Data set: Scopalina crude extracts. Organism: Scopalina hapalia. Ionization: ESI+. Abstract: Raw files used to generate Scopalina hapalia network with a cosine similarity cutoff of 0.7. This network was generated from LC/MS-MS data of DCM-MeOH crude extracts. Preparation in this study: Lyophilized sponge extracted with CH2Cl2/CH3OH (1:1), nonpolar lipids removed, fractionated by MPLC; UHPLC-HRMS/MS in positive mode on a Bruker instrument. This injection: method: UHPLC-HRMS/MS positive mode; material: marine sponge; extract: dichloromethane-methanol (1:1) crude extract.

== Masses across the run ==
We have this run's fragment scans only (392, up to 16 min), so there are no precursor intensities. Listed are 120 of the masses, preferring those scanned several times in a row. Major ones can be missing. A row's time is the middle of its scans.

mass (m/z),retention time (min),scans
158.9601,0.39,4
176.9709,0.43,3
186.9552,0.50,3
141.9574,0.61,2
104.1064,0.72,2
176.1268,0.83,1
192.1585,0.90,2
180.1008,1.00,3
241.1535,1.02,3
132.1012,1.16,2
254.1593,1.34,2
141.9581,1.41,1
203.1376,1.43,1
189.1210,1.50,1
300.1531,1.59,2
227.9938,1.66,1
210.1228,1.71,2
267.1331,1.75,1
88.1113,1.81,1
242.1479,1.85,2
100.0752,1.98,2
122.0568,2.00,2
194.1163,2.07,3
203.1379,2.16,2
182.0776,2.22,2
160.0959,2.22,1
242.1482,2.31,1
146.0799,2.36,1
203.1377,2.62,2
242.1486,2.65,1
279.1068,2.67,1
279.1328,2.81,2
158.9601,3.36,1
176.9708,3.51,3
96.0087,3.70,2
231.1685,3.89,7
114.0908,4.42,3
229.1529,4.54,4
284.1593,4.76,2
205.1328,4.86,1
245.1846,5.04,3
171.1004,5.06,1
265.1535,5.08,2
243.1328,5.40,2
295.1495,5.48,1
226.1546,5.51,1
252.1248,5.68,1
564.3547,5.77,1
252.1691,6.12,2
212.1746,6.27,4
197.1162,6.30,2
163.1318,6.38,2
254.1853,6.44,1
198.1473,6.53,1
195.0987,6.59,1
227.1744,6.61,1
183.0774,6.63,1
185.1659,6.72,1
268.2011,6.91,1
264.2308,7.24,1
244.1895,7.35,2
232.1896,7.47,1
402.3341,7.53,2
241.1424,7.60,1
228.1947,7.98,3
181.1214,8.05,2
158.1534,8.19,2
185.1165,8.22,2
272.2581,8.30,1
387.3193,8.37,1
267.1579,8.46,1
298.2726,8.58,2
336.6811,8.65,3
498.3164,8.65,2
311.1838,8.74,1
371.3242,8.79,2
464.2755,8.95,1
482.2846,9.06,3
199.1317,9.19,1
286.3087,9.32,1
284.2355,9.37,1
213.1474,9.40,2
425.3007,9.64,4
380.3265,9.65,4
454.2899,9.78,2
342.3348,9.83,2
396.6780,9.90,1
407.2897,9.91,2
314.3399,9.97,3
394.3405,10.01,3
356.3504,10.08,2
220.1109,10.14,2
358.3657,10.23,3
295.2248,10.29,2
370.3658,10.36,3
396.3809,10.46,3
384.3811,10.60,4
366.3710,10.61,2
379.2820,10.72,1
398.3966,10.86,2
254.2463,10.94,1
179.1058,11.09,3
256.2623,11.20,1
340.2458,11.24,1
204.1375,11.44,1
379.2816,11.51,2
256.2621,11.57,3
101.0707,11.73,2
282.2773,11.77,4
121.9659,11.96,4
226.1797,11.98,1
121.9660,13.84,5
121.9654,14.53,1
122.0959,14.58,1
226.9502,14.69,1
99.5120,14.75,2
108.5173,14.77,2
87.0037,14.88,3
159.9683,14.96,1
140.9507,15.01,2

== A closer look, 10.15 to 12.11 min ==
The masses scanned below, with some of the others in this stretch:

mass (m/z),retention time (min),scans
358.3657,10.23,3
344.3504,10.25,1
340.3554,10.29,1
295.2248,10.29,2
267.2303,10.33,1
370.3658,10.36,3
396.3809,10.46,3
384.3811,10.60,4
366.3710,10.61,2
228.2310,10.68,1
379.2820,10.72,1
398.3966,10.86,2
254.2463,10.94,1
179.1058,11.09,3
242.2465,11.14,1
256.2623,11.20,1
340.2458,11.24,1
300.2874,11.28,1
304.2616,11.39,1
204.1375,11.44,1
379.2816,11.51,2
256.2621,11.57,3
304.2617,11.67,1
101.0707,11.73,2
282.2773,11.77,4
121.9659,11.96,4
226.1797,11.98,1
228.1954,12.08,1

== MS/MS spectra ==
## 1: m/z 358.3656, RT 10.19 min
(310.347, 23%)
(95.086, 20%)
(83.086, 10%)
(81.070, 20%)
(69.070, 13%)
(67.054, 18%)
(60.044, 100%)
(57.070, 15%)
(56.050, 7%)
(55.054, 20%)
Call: C22H48NO2+; most likely C22H47NO2 as [M+H]+. No structure assigned. Estimated probability 0.94.
Annotated peaks: 310.347 C21H44N+ (loss of CH4O2); 95.086 C7H11+; 83.086 C6H11+; 81.070 C6H9+; 69.070 C5H9+; 67.054 C5H7+; 60.044 C2H6NO+; 57.070 C4H9+; 56.050 C3H6N+; 55.054 C4H7+

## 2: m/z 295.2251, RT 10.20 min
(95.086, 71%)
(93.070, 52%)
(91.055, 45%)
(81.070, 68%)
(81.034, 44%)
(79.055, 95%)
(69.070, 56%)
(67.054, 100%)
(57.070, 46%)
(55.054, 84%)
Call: C18H31O3+; most likely C18H30O3 as [M+H]+. No structure assigned. Estimated probability 0.72.
Annotated peaks: 95.086 C7H11+; 93.070 C7H9+; 91.055 C7H7+; 81.070 C6H9+; 81.034 C5H5O+; 79.055 C6H7+; 69.070 C5H9+; 67.054 C5H7+; 57.070 C4H9+; 55.054 C4H7+

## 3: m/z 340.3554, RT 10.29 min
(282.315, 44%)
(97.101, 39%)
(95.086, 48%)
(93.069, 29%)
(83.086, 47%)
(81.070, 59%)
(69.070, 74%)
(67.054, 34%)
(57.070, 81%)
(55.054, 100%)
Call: Appears at about the same time as scan 1, and the two masses fit one molecule, C22H47NO2, as [M+H]+ there and [M+H-H2O]+ here. That would make the ion C22H46NO+.
Chance of each structure for C22H45NO [M+H]+: Docosanamide, CCCCCCCCCCCCCCCCCCCCCC(N)=O: 20%; not listed: 80%
Annotated peaks: 282.315 C19H40N+ (loss of C3H6O); 97.101 C7H13+; 95.086 C7H11+; 93.069 C7H9+; 83.086 C6H11+; 81.070 C6H9+; 69.070 C5H9+; 67.054 C5H7+; 57.070 C4H9+; 55.054 C4H7+

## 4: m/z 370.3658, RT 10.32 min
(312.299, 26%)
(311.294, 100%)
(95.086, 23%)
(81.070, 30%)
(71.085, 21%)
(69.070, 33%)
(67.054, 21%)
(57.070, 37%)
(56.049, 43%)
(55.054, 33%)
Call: A weak lead: SPB 23:1;O2, C23H47NO2, [M+H]+. Estimated probability 0.52.
Annotated peaks: 311.294 C20H39O2+ (loss of C3H9N); 95.086 C7H11+; 81.070 C6H9+; 71.085 C5H11+; 69.070 C5H9+; 67.054 C5H7+; 57.070 C4H9+; 56.049 C3H6N+; 55.054 C4H7+

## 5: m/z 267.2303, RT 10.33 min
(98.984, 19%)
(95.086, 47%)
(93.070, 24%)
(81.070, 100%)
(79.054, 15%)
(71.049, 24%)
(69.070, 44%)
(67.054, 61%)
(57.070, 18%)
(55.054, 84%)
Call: Composition C17H31O2+; not identified further. Estimated probability 1.00.
Annotated peaks: 95.086 C7H11+ (loss of C10H20O2); 93.070 C7H9+ (loss of C10H22O2); 81.070 C6H9+ (loss of C11H22O2); 79.054 C6H7+ (loss of C11H24O2); 71.049 C4H7O+ (loss of C13H24O); 69.070 C5H9+ (loss of C12H22O2); 67.054 C5H7+; 57.070 C4H9+; 55.054 C4H7+

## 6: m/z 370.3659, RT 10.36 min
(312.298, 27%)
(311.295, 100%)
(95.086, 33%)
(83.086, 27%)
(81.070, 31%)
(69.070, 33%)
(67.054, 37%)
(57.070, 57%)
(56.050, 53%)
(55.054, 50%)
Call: A weak lead: SPB 23:1;O2, C23H47NO2, [M+H]+. Estimated probability 0.52.
Annotated peaks: 311.295 C20H39O2+ (loss of C3H9N); 95.086 C7H11+; 83.086 C6H11+; 81.070 C6H9+; 69.070 C5H9+; 67.054 C5H7+; 57.070 C4H9+; 56.050 C3H6N+; 55.054 C4H7+

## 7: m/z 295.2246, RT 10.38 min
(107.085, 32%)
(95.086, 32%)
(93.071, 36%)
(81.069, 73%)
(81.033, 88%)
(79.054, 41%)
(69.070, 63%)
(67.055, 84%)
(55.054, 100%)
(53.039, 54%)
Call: Composition C18H31O3+; not identified further. Estimated probability 1.00.
Annotated peaks: 107.085 C8H11+ (loss of C10H20O3); 95.086 C7H11+; 93.071 C7H9+; 81.069 C6H9+; 81.033 C5H5O+; 79.054 C6H7+; 69.070 C5H9+; 67.055 C5H7+; 55.054 C4H7+; 53.039 C4H5+

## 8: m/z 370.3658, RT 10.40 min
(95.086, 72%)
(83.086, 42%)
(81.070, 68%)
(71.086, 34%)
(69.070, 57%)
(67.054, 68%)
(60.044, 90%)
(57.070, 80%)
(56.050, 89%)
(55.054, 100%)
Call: A weak lead: SPB 23:1;O2, C23H47NO2, [M+H]+. Estimated probability 0.52.
Annotated peaks: 95.086 C7H11+; 83.086 C6H11+; 81.070 C6H9+; 71.086 C5H11+; 69.070 C5H9+; 67.054 C5H7+; 60.044 C2H6NO+; 57.070 C4H9+; 56.050 C3H6N+; 55.054 C4H7+

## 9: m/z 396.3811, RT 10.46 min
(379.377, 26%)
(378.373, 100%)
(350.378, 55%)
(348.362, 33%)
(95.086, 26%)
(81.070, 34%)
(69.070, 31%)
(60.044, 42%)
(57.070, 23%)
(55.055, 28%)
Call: A weak lead: SPB 25:2;O2, C25H49NO2, [M+H]+. Estimated probability 0.52.
Annotated peaks: 378.373 C25H48NO+ (loss of H2O); 350.378 C24H48N+ (loss of CH2O2); 348.362 C24H46N+ (loss of CH4O2); 95.086 C7H11+; 81.070 C6H9+; 69.070 C5H9+; 60.044 C2H6NO+; 57.070 C4H9+; 55.055 C4H7+

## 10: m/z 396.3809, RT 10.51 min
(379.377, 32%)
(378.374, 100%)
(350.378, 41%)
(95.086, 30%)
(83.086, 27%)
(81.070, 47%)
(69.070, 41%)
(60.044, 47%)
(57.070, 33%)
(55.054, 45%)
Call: A weak lead: SPB 25:2;O2, C25H49NO2, [M+H]+. Estimated probability 0.52.
Annotated peaks: 378.374 C25H48NO+ (loss of H2O); 350.378 C24H48N+ (loss of CH2O2); 95.086 C7H11+; 83.086 C6H11+; 81.070 C6H9+; 69.070 C5H9+; 60.044 C2H6NO+; 57.070 C4H9+; 55.054 C4H7+

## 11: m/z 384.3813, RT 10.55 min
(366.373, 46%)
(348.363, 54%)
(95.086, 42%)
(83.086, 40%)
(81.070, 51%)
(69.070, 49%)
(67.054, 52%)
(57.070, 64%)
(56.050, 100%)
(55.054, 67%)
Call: Probably SPB 24:1;O2, C24H49NO2, as [M+H]+. Estimated probability 0.77.
Annotated peaks: 366.373 C24H48NO+ (loss of H2O); 348.363 C24H46N+ (loss of 2 H2O); 95.086 C7H11+; 83.086 C6H11+; 81.070 C6H9+; 69.070 C5H9+; 67.054 C5H7+; 57.070 C4H9+; 56.050 C3H6N+; 55.054 C4H7+

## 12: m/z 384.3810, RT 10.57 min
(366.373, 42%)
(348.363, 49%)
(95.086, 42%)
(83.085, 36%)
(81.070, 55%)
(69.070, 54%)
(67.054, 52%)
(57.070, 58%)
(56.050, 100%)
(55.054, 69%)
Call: Probably SPB 24:1;O2, C24H49NO2, as [M+H]+. Estimated probability 0.77.
Annotated peaks: 366.373 C24H48NO+ (loss of H2O); 348.363 C24H46N+ (loss of 2 H2O); 95.086 C7H11+; 83.085 C6H11+; 81.070 C6H9+; 69.070 C5H9+; 67.054 C5H7+; 57.070 C4H9+; 56.050 C3H6N+; 55.054 C4H7+

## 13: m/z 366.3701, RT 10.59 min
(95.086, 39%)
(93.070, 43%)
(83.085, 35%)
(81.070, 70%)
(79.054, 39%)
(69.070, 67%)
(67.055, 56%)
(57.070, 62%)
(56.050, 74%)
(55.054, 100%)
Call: Comes out with scan 11, and the two masses fit one molecule, C24H49NO2, as [M+H]+ there and [M+H-H2O]+ here. That would make the ion C24H48NO+.
Annotated peaks: 95.086 C7H11+; 93.070 C7H9+; 83.085 C6H11+; 81.070 C6H9+; 79.054 C6H7+; 69.070 C5H9+; 67.055 C5H7+; 57.070 C4H9+; 56.050 C3H6N+; 55.054 C4H7+

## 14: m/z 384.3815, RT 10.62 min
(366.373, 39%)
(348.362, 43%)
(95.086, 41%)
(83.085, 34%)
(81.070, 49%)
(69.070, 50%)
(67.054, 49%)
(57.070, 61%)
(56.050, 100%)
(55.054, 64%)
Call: Probably SPB 24:1;O2, C24H49NO2, as [M+H]+. Estimated probability 0.77.
Annotated peaks: 366.373 C24H48NO+ (loss of H2O); 348.362 C24H46N+ (loss of 2 H2O); 95.086 C7H11+; 83.085 C6H11+; 81.070 C6H9+; 69.070 C5H9+; 67.054 C5H7+; 57.070 C4H9+; 56.050 C3H6N+; 55.054 C4H7+

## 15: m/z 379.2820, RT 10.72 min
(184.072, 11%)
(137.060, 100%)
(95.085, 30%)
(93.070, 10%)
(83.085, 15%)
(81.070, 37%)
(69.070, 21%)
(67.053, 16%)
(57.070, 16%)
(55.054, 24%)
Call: Composition C23H39O4+; not identified further. Estimated probability 1.00.
Annotated peaks: 137.060 C8H9O2+; 95.085 C7H11+; 93.070 C7H9+; 83.085 C6H11+; 81.070 C6H9+; 69.070 C5H9+; 67.053 C5H7+; 57.070 C4H9+; 55.054 C4H7+

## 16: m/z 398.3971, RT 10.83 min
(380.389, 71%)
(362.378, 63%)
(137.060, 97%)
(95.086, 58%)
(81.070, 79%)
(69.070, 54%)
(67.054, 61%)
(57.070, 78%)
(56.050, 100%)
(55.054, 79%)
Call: A weak lead: SPB 25:1;O2, C25H51NO2, [M+H]+. Estimated probability 0.76.
Annotated peaks: 380.389 C25H50NO+ (loss of H2O); 362.378 C25H48N+ (loss of 2 H2O); 95.086 C7H11+; 81.070 C6H9+; 69.070 C5H9+; 67.054 C5H7+; 57.070 C4H9+; 56.050 C3H6N+; 55.054 C4H7+

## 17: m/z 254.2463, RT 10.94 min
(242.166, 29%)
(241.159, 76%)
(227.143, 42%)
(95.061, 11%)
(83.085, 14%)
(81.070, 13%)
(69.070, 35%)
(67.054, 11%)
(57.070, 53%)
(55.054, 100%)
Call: Composition C16H32NO+; not identified further. Estimated probability 0.98.
Annotated peaks: 83.085 C6H11+ (loss of C10H21NO); 81.070 C6H9+ (loss of C10H23NO); 69.070 C5H9+ (loss of C11H23NO); 67.054 C5H7+ (loss of C11H25NO); 57.070 C4H9+ (loss of C12H23NO); 55.054 C4H7+ (loss of C12H25NO)

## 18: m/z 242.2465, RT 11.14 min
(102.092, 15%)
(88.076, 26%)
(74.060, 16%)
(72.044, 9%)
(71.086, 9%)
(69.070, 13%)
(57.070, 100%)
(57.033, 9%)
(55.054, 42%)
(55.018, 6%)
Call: C15H32NO+; most likely C15H31NO as [M+H]+. No structure assigned. Estimated probability 0.98.
Annotated peaks: 102.092 C5H12NO+ (loss of C10H20); 88.076 C4H10NO+ (loss of C11H22); 74.060 C3H8NO+ (loss of C12H24); 72.044 C3H6NO+ (loss of C12H26); 71.086 C5H11+ (loss of C10H21NO); 69.070 C5H9+ (loss of C10H23NO); 57.070 C4H9+ (loss of C11H23NO); 57.033 C3H5O+ (loss of C12H27N); 55.054 C4H7+ (loss of C11H25NO); 55.018 C3H3O+

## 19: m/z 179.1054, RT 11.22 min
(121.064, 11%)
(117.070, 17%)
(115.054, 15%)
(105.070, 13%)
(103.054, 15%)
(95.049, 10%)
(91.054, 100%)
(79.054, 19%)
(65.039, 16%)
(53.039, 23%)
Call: Composition C11H15O2+; not identified further. Estimated probability 1.00.
Annotated peaks: 121.064 C8H9O+ (loss of C3H6O); 117.070 C9H9+ (loss of C2H6O2); 115.054 C9H7+; 105.070 C8H9+ (loss of C3H6O2); 103.054 C8H7+ (loss of C3H8O2); 95.049 C6H7O+ (loss of C5H8O); 91.054 C7H7+ (loss of C4H8O2); 79.054 C6H7+ (loss of C5H8O2); 65.039 C5H5+ (loss of C6H10O2); 53.039 C4H5+ (loss of C7H10O2)

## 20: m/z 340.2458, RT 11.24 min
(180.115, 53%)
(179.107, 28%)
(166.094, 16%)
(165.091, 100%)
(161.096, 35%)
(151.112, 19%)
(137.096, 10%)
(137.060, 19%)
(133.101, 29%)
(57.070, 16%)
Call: C19H34NO4+; most likely C19H30O4 as [M+NH4]+. No structure assigned. Estimated probability 0.96.
Annotated peaks: 180.115 C11H16O2+•; 179.107 C11H15O2+ (loss of C8H19NO2); 165.091 C10H13O2+ (loss of C9H21NO2); 161.096 C11H13O+; 151.112 C10H15O+ (loss of C9H19NO3); 137.096 C9H13O+; 137.060 C8H9O2+; 133.101 C10H13+; 57.070 C4H9+

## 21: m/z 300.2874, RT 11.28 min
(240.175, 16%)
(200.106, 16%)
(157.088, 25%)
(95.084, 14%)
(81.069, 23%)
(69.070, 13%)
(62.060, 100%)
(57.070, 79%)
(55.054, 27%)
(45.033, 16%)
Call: Fragments are those of a N-acylethanolamine. Mass fits NAE 16:0, C18H37NO2, as [M+H]+.
Annotated peaks: 81.069 C6H9+; 69.070 C5H9+; 62.060 C2H8NO+; 57.070 C4H9+; 55.054 C4H7+; 45.033 C2H5O+

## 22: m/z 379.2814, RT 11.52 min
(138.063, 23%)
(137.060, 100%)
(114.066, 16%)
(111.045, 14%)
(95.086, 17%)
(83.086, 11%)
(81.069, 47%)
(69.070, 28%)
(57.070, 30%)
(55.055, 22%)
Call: Composition C23H39O4+; not identified further. Estimated probability 1.00.
Annotated peaks: 137.060 C8H9O2+; 111.045 C6H7O2+; 95.086 C7H11+; 83.086 C6H11+; 81.069 C6H9+; 69.070 C5H9+; 57.070 C4H9+; 55.055 C4H7+

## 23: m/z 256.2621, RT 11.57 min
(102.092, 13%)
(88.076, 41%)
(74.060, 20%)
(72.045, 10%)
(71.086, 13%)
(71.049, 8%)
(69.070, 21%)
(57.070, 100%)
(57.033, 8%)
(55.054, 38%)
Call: C16H34NO+; most likely C16H33NO as [M+H]+. No structure assigned. Estimated probability 0.96.
Chance of each structure for C16H33NO [M+H]+: Palmitamide, CCCCCCCCCCCCCCCC(N)=O: 8%; not listed: 92%
Annotated peaks: 102.092 C5H12NO+ (loss of C11H22); 88.076 C4H10NO+ (loss of C12H24); 74.060 C3H8NO+ (loss of C13H26); 72.045 C3H6NO+ (loss of C13H28); 71.086 C5H11+ (loss of C11H23NO); 71.049 C4H7O+ (loss of C12H27N); 69.070 C5H9+ (loss of C11H25NO); 57.070 C4H9+ (loss of C12H25NO); 57.033 C3H5O+ (loss of C13H29N); 55.054 C4H7+

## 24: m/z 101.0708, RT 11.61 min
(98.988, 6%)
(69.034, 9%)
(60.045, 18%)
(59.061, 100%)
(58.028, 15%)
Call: C4H9N2O+; most likely C4H8N2O as [M+H]+. No structure assigned. A better scan would help confirm this. Estimated probability 0.74.
Chance of each structure for C4H8N2O [M+H]+: N-(1-aminoethylidene)acetamide, CC(=O)N=C(C)N: 16%; N-(methyliminomethyl)acetamide, CN=CNC(C)=O: 4%; not listed: 80%
Annotated peaks: 60.045 C2H6NO+ (loss of C2H3N); 59.061 C2H7N2+ (loss of C2H2O); 58.028 C2H4NO+ (loss of C2H5N)

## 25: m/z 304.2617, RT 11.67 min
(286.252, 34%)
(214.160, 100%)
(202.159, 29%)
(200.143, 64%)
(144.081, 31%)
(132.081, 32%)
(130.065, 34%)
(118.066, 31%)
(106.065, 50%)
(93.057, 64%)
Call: Best ion formula, uncertain: C20H34NO+. Estimated probability 0.54.
Annotated peaks: 286.252 C20H32N+ (loss of H2O); 202.159 C14H20N+ (loss of C6H14O); 144.081 C10H10N+; 132.081 C9H10N+ (loss of C11H24O); 130.065 C9H8N+; 118.066 C8H8N+ (loss of C12H26O); 106.065 C7H8N+ (loss of C13H26O); 93.057 C6H7N+•

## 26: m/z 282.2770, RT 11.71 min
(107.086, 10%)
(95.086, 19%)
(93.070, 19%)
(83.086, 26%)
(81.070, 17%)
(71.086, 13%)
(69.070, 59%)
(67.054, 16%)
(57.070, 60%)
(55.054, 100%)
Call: Composition C18H36NO+; not identified further. Estimated probability 1.00.
Annotated peaks: 107.086 C8H11+; 95.086 C7H11+ (loss of C11H25NO); 93.070 C7H9+; 83.086 C6H11+ (loss of C12H25NO); 81.070 C6H9+; 71.086 C5H11+; 69.070 C5H9+; 67.054 C5H7+; 57.070 C4H9+; 55.054 C4H7+

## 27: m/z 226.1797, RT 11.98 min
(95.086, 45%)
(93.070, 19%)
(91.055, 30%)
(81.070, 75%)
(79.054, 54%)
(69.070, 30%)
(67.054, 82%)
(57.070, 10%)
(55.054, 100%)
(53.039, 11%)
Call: Composition C13H24NO2+; not identified further. Estimated probability 1.00.
Annotated peaks: 95.086 C7H11+ (loss of C6H13NO2); 93.070 C7H9+ (loss of C6H15NO2); 91.055 C7H7+; 81.070 C6H9+ (loss of C7H15NO2); 79.054 C6H7+ (loss of C7H17NO2); 69.070 C5H9+ (loss of C8H15NO2); 67.054 C5H7+ (loss of C8H17NO2); 57.070 C4H9+ (loss of C9H15NO2); 55.054 C4H7+ (loss of C9H17NO2); 53.039 C4H5+ (loss of C9H19NO2)

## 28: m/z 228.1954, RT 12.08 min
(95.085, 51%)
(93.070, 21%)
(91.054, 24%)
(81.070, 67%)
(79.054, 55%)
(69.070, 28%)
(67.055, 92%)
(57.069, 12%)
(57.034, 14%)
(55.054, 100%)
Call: Composition C13H26NO2+; not identified further. Estimated probability 1.00.
Annotated peaks: 95.085 C7H11+ (loss of C6H15NO2); 93.070 C7H9+; 91.054 C7H7+; 81.070 C6H9+ (loss of C7H17NO2); 79.054 C6H7+; 69.070 C5H9+ (loss of C8H17NO2); 67.055 C5H7+ (loss of C8H19NO2); 57.069 C4H9+ (loss of C9H17NO2); 57.034 C3H5O+ (loss of C10H21NO); 55.054 C4H7+ (loss of C9H19NO2)

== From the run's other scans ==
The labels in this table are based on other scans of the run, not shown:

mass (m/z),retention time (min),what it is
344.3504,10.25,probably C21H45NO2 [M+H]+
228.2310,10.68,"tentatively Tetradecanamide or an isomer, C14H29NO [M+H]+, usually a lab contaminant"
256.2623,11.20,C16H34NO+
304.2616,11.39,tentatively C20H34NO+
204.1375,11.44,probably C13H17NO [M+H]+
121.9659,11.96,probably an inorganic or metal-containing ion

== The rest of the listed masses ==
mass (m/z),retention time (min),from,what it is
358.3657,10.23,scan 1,probably C22H47NO2 [M+H]+
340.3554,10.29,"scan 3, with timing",probably [M+H-H2O]+ of the molecule that gives 358.3657 (C22H47NO2)
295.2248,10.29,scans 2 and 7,probably C18H30O3 [M+H]+
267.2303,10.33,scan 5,C17H31O2+
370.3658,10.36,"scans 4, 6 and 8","tentatively SPB 23:1;O2, C23H47NO2 [M+H]+"
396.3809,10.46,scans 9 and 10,"tentatively SPB 25:2;O2, C25H49NO2 [M+H]+"
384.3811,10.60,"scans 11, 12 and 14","likely SPB 24:1;O2, C24H49NO2 [M+H]+"
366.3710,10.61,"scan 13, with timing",probably [M+H-H2O]+ of the molecule that gives 384.3811 (likely SPB 24:1;O2)
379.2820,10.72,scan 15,C23H39O4+
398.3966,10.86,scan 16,"tentatively SPB 25:1;O2, C25H51NO2 [M+H]+"
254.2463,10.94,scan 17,C16H32NO+
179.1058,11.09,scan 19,C11H15O2+
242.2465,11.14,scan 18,probably C15H31NO [M+H]+
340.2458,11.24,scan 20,probably C19H30O4 [M+NH4]+
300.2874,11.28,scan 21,"NAE 16:0, C18H37NO2 [M+H]+"
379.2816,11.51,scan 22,C23H39O4+
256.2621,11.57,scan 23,probably C16H33NO [M+H]+
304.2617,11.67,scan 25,tentatively C20H34NO+
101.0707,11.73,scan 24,probably C4H8N2O [M+H]+
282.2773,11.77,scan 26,C18H36NO+
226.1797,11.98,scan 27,C13H24NO2+
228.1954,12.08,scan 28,C13H26NO2+

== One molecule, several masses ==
- At 10.23 min, 2 masses probably come from one molecule, C22H47NO2: 358.3657 [M+H]+ and 340.3554 [M+H-H2O]+.
- At 10.60 min, 2 masses probably come from one molecule, likely SPB 24:1;O2 (C24H49NO2): 384.3811 [M+H]+ and 366.3710 [M+H-H2O]+.